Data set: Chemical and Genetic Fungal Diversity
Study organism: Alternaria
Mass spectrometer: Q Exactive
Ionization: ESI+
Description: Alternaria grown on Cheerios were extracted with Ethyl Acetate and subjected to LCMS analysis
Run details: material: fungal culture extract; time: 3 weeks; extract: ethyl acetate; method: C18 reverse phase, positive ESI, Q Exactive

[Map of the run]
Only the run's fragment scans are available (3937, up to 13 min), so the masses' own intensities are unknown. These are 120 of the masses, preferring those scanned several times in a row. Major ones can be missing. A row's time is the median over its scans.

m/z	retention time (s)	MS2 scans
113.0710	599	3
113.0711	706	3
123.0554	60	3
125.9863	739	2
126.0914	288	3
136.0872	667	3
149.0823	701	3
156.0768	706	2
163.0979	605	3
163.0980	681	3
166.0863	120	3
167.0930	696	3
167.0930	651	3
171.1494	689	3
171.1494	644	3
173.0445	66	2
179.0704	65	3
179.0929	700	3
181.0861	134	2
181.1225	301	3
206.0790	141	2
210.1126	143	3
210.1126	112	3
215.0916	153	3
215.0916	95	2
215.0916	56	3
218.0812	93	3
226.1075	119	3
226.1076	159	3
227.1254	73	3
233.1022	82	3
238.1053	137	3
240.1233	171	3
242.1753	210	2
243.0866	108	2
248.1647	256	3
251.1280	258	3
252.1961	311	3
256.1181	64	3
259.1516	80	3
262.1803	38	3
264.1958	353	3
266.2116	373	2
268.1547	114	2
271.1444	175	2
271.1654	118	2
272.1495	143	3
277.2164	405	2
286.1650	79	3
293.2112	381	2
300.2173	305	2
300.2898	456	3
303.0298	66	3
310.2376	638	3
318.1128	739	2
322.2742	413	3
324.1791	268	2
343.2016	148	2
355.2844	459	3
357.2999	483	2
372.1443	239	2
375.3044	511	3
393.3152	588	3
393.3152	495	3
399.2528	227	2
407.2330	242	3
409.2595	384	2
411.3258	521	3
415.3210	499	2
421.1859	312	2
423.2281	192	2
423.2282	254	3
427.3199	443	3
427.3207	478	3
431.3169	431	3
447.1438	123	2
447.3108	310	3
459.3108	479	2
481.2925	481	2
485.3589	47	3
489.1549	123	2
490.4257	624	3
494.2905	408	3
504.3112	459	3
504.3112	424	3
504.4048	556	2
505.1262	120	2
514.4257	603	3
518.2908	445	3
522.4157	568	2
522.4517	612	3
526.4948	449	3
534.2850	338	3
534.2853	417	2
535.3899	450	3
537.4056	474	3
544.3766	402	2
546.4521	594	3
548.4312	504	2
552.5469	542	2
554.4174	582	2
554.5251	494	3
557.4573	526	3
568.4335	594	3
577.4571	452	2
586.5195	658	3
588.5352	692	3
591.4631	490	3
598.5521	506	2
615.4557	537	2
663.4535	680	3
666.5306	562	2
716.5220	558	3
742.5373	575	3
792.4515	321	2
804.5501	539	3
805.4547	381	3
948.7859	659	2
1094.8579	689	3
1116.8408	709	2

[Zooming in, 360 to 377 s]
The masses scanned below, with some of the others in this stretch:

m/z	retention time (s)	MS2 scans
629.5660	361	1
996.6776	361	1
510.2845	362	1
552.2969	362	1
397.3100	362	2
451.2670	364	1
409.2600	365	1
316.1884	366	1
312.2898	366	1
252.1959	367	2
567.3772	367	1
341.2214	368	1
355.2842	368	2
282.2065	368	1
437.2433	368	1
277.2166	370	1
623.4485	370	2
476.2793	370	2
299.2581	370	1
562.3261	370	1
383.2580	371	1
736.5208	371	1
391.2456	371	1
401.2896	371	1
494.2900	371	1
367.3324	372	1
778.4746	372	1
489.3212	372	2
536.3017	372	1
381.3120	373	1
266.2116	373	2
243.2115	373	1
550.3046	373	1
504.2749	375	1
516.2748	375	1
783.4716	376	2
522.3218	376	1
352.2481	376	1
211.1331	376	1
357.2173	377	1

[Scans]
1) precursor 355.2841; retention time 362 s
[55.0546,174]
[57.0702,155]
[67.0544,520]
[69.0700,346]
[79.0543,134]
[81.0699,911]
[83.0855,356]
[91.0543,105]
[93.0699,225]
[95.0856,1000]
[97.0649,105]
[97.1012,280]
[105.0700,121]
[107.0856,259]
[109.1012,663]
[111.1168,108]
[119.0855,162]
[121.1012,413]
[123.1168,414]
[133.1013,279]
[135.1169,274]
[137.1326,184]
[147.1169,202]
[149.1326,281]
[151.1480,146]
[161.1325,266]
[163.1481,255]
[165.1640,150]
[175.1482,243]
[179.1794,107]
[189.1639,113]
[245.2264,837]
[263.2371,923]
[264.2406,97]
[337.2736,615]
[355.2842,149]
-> Likely formula C21H38O4 ([M+H]+, ion C21H39O4+). (p = 0.97).
Annotated peaks: 355.2842 precursor; 337.2736 C21H37O3+ (H2O lost); 263.2371 C18H31O+ (C3H8O3 lost); 245.2264 C18H29+; 189.1639 C14H21+; 179.1794 C13H23+; 175.1482 C13H19+; 165.1640 C12H21+; 163.1481 C12H19+; 161.1325 C12H17+; 151.1480 C11H19+; 149.1326 C11H17+; 147.1169 C11H15+; 137.1326 C10H17+; 135.1169 C10H15+; 133.1013 C10H13+; 123.1168 C9H15+; 121.1012 C9H13+; 119.0855 C9H11+; 111.1168 C8H15+; 109.1012 C8H13+; 107.0856 C8H11+; 105.0700 C8H9+; 97.1012 C7H13+; 97.0649 C6H9O+; 95.0856 C7H11+; 93.0699 C7H9+; 91.0543 C7H7+; 83.0855 C6H11+; 81.0699 C6H9+; 79.0543 C6H7+; 69.0700 C5H9+; 67.0544 C5H7+; 57.0702 C4H9+; 55.0546 C4H7+

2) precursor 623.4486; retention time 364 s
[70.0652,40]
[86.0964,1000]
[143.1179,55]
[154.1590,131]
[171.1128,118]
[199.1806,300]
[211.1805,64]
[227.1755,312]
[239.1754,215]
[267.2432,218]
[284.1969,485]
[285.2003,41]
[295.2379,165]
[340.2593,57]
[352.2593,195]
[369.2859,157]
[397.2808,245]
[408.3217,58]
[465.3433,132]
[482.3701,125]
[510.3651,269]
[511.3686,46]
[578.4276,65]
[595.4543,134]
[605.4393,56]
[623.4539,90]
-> Likely formula C32H58N6O6 ([M+H]+, ion C32H59N6O6+). (p = 0.99). Class: Carboxylic acids and derivatives.
Annotated peaks: 623.4539 precursor; 605.4393 C32H57N6O5+ (H2O lost); 595.4543 C31H59N6O5+ (CO lost); 578.4276 C31H56N5O5+ (CH3NO lost); 510.3651 C26H48N5O5+; 482.3701 C25H48N5O4+; 465.3433 C25H45N4O4+; 408.3217 C23H42N3O3+; 397.2808 C20H37N4O4+; 369.2859 C19H37N4O3+; 352.2593 C19H34N3O3+; 340.2593 C18H34N3O3+; 295.2379 C17H31N2O2+; 284.1969 C14H26N3O3+; 267.2432 C16H31N2O+; 239.1754 C13H23N2O2+; 227.1755 C12H23N2O2+; 211.1805 C12H23N2O+; 199.1806 C11H23N2O+; 171.1128 C8H15N2O2+; 154.1590 C10H20N+; 143.1179 C7H15N2O+; 86.0964 C5H12N+; 70.0652 C4H8N+

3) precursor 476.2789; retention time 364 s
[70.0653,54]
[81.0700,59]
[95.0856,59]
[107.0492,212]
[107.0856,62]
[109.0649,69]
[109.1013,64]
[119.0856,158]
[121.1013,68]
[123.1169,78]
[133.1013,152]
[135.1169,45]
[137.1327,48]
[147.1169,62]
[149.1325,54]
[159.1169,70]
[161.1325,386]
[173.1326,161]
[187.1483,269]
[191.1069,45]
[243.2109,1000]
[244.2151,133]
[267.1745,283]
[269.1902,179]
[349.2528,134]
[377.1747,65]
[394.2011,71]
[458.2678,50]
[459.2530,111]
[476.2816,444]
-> Ion formula C30H38NO4+; adduct and structure open. (p = 0.98).
Annotated peaks: 476.2816 precursor; 459.2530 C30H35O4+ (NH3 lost); 458.2678 C30H36NO3+ (H2O lost); 394.2011 C24H28NO4+ (C6H10 lost); 377.1747 C24H25O4+ (C6H13N lost); 349.2528 C25H33O+; 269.1902 C19H25O+; 267.1745 C19H23O+; 243.2109 C18H27+; 191.1069 C12H15O2+; 187.1483 C14H19+; 173.1326 C13H17+; 161.1325 C12H17+; 159.1169 C12H15+; 149.1325 C11H17+; 147.1169 C11H15+; 137.1327 C10H17+; 135.1169 C10H15+; 133.1013 C10H13+; 123.1169 C9H15+; 121.1013 C9H13+; 119.0856 C9H11+; 109.1013 C8H13+; 109.0649 C7H9O+; 107.0856 C8H11+; 107.0492 C7H7O+; 95.0856 C7H11+; 81.0700 C6H9+; 70.0653 C4H8N+

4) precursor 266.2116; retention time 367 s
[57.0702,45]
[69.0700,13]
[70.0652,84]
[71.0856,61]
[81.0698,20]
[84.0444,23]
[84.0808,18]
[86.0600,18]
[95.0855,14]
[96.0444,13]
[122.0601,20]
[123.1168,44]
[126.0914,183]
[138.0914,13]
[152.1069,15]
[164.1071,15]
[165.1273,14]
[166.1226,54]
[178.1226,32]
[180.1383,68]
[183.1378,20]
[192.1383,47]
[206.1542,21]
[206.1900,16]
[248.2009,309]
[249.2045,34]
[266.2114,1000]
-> Ion formula C16H28NO2+; adduct and structure open. (p = 1.00).
Annotated peaks: 266.2114 precursor; 248.2009 C16H26NO+ (H2O lost); 206.1900 C14H24N+ (C2H4O2 lost); 206.1542 C13H20NO+ (C3H8O lost); 192.1383 C12H18NO+ (C4H10O lost); 183.1378 C11H19O2+ (C5H9N lost); 180.1383 C11H18NO+ (C5H10O lost); 178.1226 C11H16NO+ (C5H12O lost); 166.1226 C10H16NO+; 165.1273 C11H17O+; 164.1071 C10H14NO+; 152.1069 C9H14NO+; 138.0914 C8H12NO+; 126.0914 C7H12NO+; 123.1168 C9H15+; 122.0601 C7H8NO+; 96.0444 C5H6NO+; 95.0855 C7H11+; 86.0600 C4H8NO+; 84.0808 C5H10N+; 84.0444 C4H6NO+; 81.0698 C6H9+; 71.0856 C5H11+; 70.0652 C4H8N+; 69.0700 C5H9+; 57.0702 C4H9+

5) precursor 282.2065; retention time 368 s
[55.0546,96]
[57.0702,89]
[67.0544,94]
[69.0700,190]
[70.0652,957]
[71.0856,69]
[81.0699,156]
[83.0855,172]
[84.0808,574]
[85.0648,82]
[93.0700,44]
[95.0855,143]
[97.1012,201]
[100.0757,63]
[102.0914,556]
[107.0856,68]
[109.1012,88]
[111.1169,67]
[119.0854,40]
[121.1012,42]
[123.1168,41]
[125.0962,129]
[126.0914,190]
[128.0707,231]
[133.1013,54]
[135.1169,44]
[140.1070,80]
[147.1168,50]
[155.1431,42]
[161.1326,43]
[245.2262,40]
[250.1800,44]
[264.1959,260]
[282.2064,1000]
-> Tentatively CC=CCCCCC(=O)C(C)C(=O)N1CCCC1CO or a related isomer (C16H27NO3, [M+H]+). (p = 0.67). Class: Pyrrolidines.
Possible structures for C16H27NO3 [M+H]+ (probability): CC=CCCCCC(=O)C(C)C(=O)N1CCCC1CO: 0.21; something else: 0.79
Annotated peaks: 282.2064 precursor; 264.1959 C16H26NO2+ (H2O lost); 250.1800 C15H24NO2+ (CH4O lost); 161.1326 C12H17+; 155.1431 C10H19O+; 147.1168 C11H15+; 140.1070 C8H14NO+; 135.1169 C10H15+; 133.1013 C10H13+; 128.0707 C6H10NO2+; 126.0914 C7H12NO+; 125.0962 C8H13O+; 123.1168 C9H15+; 121.1012 C9H13+; 119.0854 C9H11+; 111.1169 C8H15+; 109.1012 C8H13+; 107.0856 C8H11+; 102.0914 C5H12NO+; 100.0757 C5H10NO+; 97.1012 C7H13+; 95.0855 C7H11+; 93.0700 C7H9+; 85.0648 C5H9O+; 84.0808 C5H10N+; 83.0855 C6H11+; 81.0699 C6H9+; 71.0856 C5H11+; 70.0652 C4H8N+; 69.0700 C5H9+; 67.0544 C5H7+; 57.0702 C4H9+; 55.0546 C4H7+

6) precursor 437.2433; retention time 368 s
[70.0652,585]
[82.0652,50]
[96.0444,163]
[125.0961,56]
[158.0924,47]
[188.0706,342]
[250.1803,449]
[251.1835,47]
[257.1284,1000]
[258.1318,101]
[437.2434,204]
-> Fragments with one fitting formula: 125.0961 C8H13O+, 96.0444 C5H6NO+, 82.0652 C5H8N+, 70.0652 C4H8N+. Candidate ion formulas, none certain: C18H37N4O6S+ 0.39. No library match.

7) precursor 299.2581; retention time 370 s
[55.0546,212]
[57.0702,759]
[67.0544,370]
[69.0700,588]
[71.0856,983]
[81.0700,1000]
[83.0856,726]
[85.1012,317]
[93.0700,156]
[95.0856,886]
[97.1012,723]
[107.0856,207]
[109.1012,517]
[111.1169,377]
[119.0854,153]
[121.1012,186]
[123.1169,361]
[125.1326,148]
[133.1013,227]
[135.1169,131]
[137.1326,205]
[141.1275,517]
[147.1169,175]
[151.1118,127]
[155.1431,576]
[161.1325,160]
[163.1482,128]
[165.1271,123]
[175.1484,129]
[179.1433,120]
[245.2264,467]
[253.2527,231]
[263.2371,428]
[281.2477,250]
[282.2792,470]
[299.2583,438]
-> Likely formula C18H34O3 ([M+H]+, ion C18H35O3+). (p = 0.84). Class: Fatty Acyls.
Possible structures for C18H34O3 [M+H]+ (probability): 9-Oxooctadecanoic acid, CCCCCCCCCC(=O)CCCCCCCC(=O)O: 0.46; 10-Oxooctadecanoic acid, CCCCCCCCC(=O)CCCCCCCCC(=O)O: 0.05; FA 18:1+1O, CCCCCCCCC1OC1CCCCCCCC(=O)O: 0.04; something else: 0.45
Annotated peaks: 299.2583 precursor; 281.2477 C18H33O2+ (H2O lost); 263.2371 C18H31O+ (2 H2O lost); 253.2527 C17H33O+ (CH2O2 lost); 245.2264 C18H29+ (3 H2O lost); 163.1482 C12H19+; 161.1325 C12H17+; 155.1431 C10H19O+; 151.1118 C10H15O+; 147.1169 C11H15+; 141.1275 C9H17O+; 137.1326 C10H17+; 135.1169 C10H15+; 133.1013 C10H13+; 125.1326 C9H17+; 123.1169 C9H15+; 121.1012 C9H13+; 119.0854 C9H11+; 111.1169 C8H15+; 109.1012 C8H13+; 107.0856 C8H11+; 97.1012 C7H13+; 95.0856 C7H11+; 93.0700 C7H9+; 85.1012 C6H13+; 83.0856 C6H11+; 81.0700 C6H9+; 71.0856 C5H11+; 69.0700 C5H9+; 67.0544 C5H7+; 57.0702 C4H9+; 55.0546 C4H7+

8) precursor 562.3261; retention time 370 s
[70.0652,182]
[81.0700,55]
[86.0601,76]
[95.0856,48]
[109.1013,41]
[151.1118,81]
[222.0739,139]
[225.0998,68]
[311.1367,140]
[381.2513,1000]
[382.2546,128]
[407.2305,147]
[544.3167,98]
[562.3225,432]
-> Fragments with one fitting formula: 151.1118 C10H15O+, 86.0601 C4H8NO+, 81.0700 C6H9+, 70.0652 C4H8N+. Formula: undetermined. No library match.

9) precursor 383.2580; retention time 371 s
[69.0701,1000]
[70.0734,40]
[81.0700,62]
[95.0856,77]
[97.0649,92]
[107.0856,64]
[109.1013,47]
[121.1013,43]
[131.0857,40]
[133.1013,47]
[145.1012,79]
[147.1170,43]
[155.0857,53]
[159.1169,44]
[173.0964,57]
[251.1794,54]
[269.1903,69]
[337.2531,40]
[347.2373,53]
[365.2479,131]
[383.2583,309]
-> Ion formula C25H35O3+; adduct and structure open. (p = 1.00).
Annotated peaks: 383.2583 precursor; 365.2479 C25H33O2+ (H2O lost); 347.2373 C25H31O+ (2 H2O lost); 337.2531 C24H33O+ (CH2O2 lost); 269.1903 C19H25O+; 251.1794 C19H23+; 173.0964 C12H13O+; 159.1169 C12H15+; 155.0857 C12H11+; 147.1170 C11H15+; 145.1012 C11H13+; 133.1013 C10H13+; 131.0857 C10H11+; 121.1013 C9H13+; 109.1013 C8H13+; 107.0856 C8H11+; 97.0649 C6H9O+; 95.0856 C7H11+; 81.0700 C6H9+; 69.0701 C5H9+

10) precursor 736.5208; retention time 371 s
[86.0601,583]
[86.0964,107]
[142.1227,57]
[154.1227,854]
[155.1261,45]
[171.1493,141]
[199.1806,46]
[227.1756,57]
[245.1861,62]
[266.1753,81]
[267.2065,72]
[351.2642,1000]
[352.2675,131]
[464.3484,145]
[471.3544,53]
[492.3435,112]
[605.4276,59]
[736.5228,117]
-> Fragments with one fitting formula: 171.1493 C9H19N2O+, 154.1227 C9H16NO+, 142.1227 C8H16NO+, 86.0964 C5H12N+, 86.0601 C4H8NO+. Formula: undetermined. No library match.

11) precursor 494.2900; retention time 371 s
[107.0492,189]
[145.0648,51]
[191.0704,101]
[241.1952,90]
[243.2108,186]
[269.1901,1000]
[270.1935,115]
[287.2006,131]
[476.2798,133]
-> Ion formula C30H40NO5+; adduct and structure open. (p = 1.00).
Annotated peaks: 476.2798 C30H38NO4+ (H2O lost); 287.2006 C19H27O2+; 269.1901 C19H25O+; 243.2108 C18H27+; 241.1952 C18H25+; 191.0704 C11H11O3+; 145.0648 C10H9O+; 107.0492 C7H7O+

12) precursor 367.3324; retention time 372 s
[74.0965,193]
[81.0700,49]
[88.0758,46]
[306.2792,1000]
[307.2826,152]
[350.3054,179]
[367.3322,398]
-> Likely formula C22H42N2O2 ([M+H]+, ion C22H43N2O2+). (p = 0.95). Class: Carboximidic acids and derivatives.
Possible structures for C22H42N2O2 [M+H]+ (probability): N-[2-(2-hydroxyethylamino)ethyl]octadeca-9,12-dienamide, CCCCCC=CCC=CCCCCCCCC(=O)NCCNCCO: 0.50; something else: 0.50
Annotated peaks: 367.3322 precursor; 350.3054 C22H40NO2+ (NH3 lost); 306.2792 C20H36NO+ (C2H7NO lost); 88.0758 C4H10NO+; 81.0700 C6H9+; 74.0965 C4H12N+

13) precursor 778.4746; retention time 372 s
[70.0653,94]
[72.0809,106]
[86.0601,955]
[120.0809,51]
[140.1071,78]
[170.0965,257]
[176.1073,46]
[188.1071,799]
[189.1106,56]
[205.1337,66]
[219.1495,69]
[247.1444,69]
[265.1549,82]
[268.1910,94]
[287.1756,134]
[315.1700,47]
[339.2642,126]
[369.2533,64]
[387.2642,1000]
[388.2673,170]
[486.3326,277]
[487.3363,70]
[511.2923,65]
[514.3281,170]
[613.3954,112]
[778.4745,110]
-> Fragments with one fitting formula: 170.0965 C12H12N+, 140.1071 C8H14NO+, 120.0809 C8H10N+, 86.0601 C4H8NO+, 72.0809 C4H10N+, 70.0653 C4H8N+. Formula: undetermined. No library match.

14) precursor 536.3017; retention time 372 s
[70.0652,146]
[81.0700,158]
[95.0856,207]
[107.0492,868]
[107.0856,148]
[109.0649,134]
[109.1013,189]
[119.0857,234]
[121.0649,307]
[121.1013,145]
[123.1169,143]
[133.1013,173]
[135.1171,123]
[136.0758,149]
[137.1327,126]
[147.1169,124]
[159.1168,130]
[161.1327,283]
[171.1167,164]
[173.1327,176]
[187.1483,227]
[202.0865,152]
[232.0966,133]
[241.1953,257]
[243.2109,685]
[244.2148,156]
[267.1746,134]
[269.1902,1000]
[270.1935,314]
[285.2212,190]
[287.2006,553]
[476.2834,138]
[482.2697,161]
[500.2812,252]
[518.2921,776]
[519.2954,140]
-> The ion is best explained as C32H42NO6+.
Annotated peaks: 518.2921 C32H40NO5+ (H2O lost); 500.2812 C32H38NO4+ (2 H2O lost); 482.2697 C32H36NO3+ (3 H2O lost); 287.2006 C19H27O2+; 285.2212 C20H29O+; 269.1902 C19H25O+; 267.1746 C19H23O+; 243.2109 C18H27+; 241.1953 C18H25+; 232.0966 C13H14NO3+; 202.0865 C12H12NO2+; 187.1483 C14H19+; 173.1327 C13H17+; 171.1167 C13H15+; 161.1327 C12H17+; 159.1168 C12H15+; 147.1169 C11H15+; 137.1327 C10H17+; 136.0758 C8H10NO+; 135.1171 C10H15+; 133.1013 C10H13+; 123.1169 C9H15+; 121.1013 C9H13+; 121.0649 C8H9O+; 119.0857 C9H11+; 109.1013 C8H13+; 109.0649 C7H9O+; 107.0856 C8H11+; 107.0492 C7H7O+; 95.0856 C7H11+; 81.0700 C6H9+; 70.0652 C4H8N+

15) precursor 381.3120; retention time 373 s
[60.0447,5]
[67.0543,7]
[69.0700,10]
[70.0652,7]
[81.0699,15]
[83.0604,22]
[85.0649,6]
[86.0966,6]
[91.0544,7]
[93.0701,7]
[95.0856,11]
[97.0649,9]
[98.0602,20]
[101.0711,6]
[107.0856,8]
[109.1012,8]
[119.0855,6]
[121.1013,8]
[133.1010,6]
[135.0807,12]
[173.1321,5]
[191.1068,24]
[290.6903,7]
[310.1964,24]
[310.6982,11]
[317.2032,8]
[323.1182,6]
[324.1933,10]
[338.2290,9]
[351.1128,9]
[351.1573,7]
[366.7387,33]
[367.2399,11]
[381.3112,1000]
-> Best ion formula, uncertain: C22H41N2O3+. The call may need more than this one scan. (p = 0.53).
Annotated peaks: 381.3112 precursor; 191.1068 C12H15O2+; 173.1321 C13H17+; 135.0807 C9H11O+; 133.1010 C10H13+; 121.1013 C9H13+; 119.0855 C9H11+; 109.1012 C8H13+; 107.0856 C8H11+; 101.0711 C4H9N2O+; 98.0602 C5H8NO+; 97.0649 C6H9O+; 95.0856 C7H11+; 93.0701 C7H9+; 91.0544 C7H7+; 86.0966 C5H12N+; 83.0604 C4H7N2+; 81.0699 C6H9+; 70.0652 C4H8N+; 69.0700 C5H9+; 67.0543 C5H7+; 60.0447 C2H6NO+

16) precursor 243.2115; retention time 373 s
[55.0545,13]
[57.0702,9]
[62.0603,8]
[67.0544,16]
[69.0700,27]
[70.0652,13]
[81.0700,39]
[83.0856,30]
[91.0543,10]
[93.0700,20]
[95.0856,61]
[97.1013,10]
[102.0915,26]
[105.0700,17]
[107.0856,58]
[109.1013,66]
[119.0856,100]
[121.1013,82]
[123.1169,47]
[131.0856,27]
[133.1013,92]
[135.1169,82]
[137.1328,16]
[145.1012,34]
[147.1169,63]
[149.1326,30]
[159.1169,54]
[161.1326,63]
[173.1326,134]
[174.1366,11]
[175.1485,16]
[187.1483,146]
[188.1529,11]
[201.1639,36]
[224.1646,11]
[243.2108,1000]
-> Ion formula C18H27+; adduct and structure open. Possibly formed in the source. (p = 1.00).
Annotated peaks: 243.2108 precursor; 201.1639 C15H21+ (C3H6 lost); 187.1483 C14H19+ (C4H8 lost); 175.1485 C13H19+ (C5H8 lost); 173.1326 C13H17+ (C5H10 lost); 161.1326 C12H17+ (C6H10 lost); 159.1169 C12H15+ (C6H12 lost); 149.1326 C11H17+ (C7H10 lost); 147.1169 C11H15+ (C7H12 lost); 145.1012 C11H13+ (C7H14 lost); 137.1328 C10H17+; 135.1169 C10H15+; 133.1013 C10H13+; 131.0856 C10H11+; 123.1169 C9H15+; 121.1013 C9H13+; 119.0856 C9H11+; 109.1013 C8H13+; 107.0856 C8H11+; 105.0700 C8H9+; 97.1013 C7H13+; 95.0856 C7H11+; 93.0700 C7H9+; 91.0543 C7H7+; 83.0856 C6H11+; 81.0700 C6H9+; 69.0700 C5H9+; 67.0544 C5H7+; 57.0702 C4H9+; 55.0545 C4H7+

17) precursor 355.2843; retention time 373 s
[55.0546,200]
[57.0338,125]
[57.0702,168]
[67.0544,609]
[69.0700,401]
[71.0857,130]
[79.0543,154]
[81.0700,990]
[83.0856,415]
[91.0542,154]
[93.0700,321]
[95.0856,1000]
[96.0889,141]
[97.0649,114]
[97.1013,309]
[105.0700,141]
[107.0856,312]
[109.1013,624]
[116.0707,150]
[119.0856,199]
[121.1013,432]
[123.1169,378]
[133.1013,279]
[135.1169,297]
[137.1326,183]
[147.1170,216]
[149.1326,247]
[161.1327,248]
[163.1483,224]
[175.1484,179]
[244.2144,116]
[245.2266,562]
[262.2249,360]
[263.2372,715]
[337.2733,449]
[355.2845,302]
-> Likely formula C21H38O4 ([M+H]+, ion C21H39O4+). (p = 0.96).
Annotated peaks: 355.2845 precursor; 337.2733 C21H37O3+ (H2O lost); 263.2372 C18H31O+ (C3H8O3 lost); 245.2266 C18H29+; 175.1484 C13H19+; 163.1483 C12H19+; 161.1327 C12H17+; 149.1326 C11H17+; 147.1170 C11H15+; 137.1326 C10H17+; 135.1169 C10H15+; 133.1013 C10H13+; 123.1169 C9H15+; 121.1013 C9H13+; 119.0856 C9H11+; 109.1013 C8H13+; 107.0856 C8H11+; 105.0700 C8H9+; 97.1013 C7H13+; 97.0649 C6H9O+; 95.0856 C7H11+; 93.0700 C7H9+; 91.0542 C7H7+; 83.0856 C6H11+; 81.0700 C6H9+; 79.0543 C6H7+; 71.0857 C5H11+; 69.0700 C5H9+; 67.0544 C5H7+; 57.0702 C4H9+; 57.0338 C3H5O+; 55.0546 C4H7+

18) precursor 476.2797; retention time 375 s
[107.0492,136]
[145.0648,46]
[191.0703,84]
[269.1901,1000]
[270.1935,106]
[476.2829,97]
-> Best ion formula, uncertain: C30H38NO4+. (p = 0.51).
Annotated peaks: 476.2829 precursor; 269.1901 C19H25O+; 191.0703 C11H11O3+; 145.0648 C10H9O+; 107.0492 C7H7O+

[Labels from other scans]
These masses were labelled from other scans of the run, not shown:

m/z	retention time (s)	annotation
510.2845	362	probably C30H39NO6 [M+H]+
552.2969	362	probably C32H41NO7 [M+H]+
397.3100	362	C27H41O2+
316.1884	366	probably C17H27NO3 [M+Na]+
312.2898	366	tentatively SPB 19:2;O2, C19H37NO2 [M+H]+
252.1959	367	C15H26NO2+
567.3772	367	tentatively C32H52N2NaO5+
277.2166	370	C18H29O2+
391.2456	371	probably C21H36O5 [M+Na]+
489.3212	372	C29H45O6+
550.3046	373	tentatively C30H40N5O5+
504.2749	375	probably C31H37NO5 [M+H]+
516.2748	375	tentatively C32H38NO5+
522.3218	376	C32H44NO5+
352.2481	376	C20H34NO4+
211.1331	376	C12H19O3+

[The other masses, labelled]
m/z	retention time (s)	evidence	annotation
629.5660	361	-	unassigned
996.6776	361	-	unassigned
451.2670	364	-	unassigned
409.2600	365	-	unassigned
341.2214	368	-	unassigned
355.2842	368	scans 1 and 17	probably C21H38O4 [M+H]+
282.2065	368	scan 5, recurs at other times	tentatively CC=CCCCCC(=O)C(C)C(=O)N1CCCC1CO or an isomer, C16H27NO3 [M+H]+ (perhaps background, or a peak's tail)
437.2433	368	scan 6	unassigned
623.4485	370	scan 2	probably C32H58N6O6 [M+H]+
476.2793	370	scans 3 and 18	C30H38NO4+
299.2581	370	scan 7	probably C18H34O3 [M+H]+
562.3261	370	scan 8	unassigned
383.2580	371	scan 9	C25H35O3+
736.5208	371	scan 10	unassigned
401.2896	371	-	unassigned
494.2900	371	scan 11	C30H40NO5+
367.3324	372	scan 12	probably C22H42N2O2 [M+H]+
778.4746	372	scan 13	unassigned
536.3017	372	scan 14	C32H42NO6+
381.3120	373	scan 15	tentatively C22H41N2O3+
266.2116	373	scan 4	C16H28NO2+
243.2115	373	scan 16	C18H27+
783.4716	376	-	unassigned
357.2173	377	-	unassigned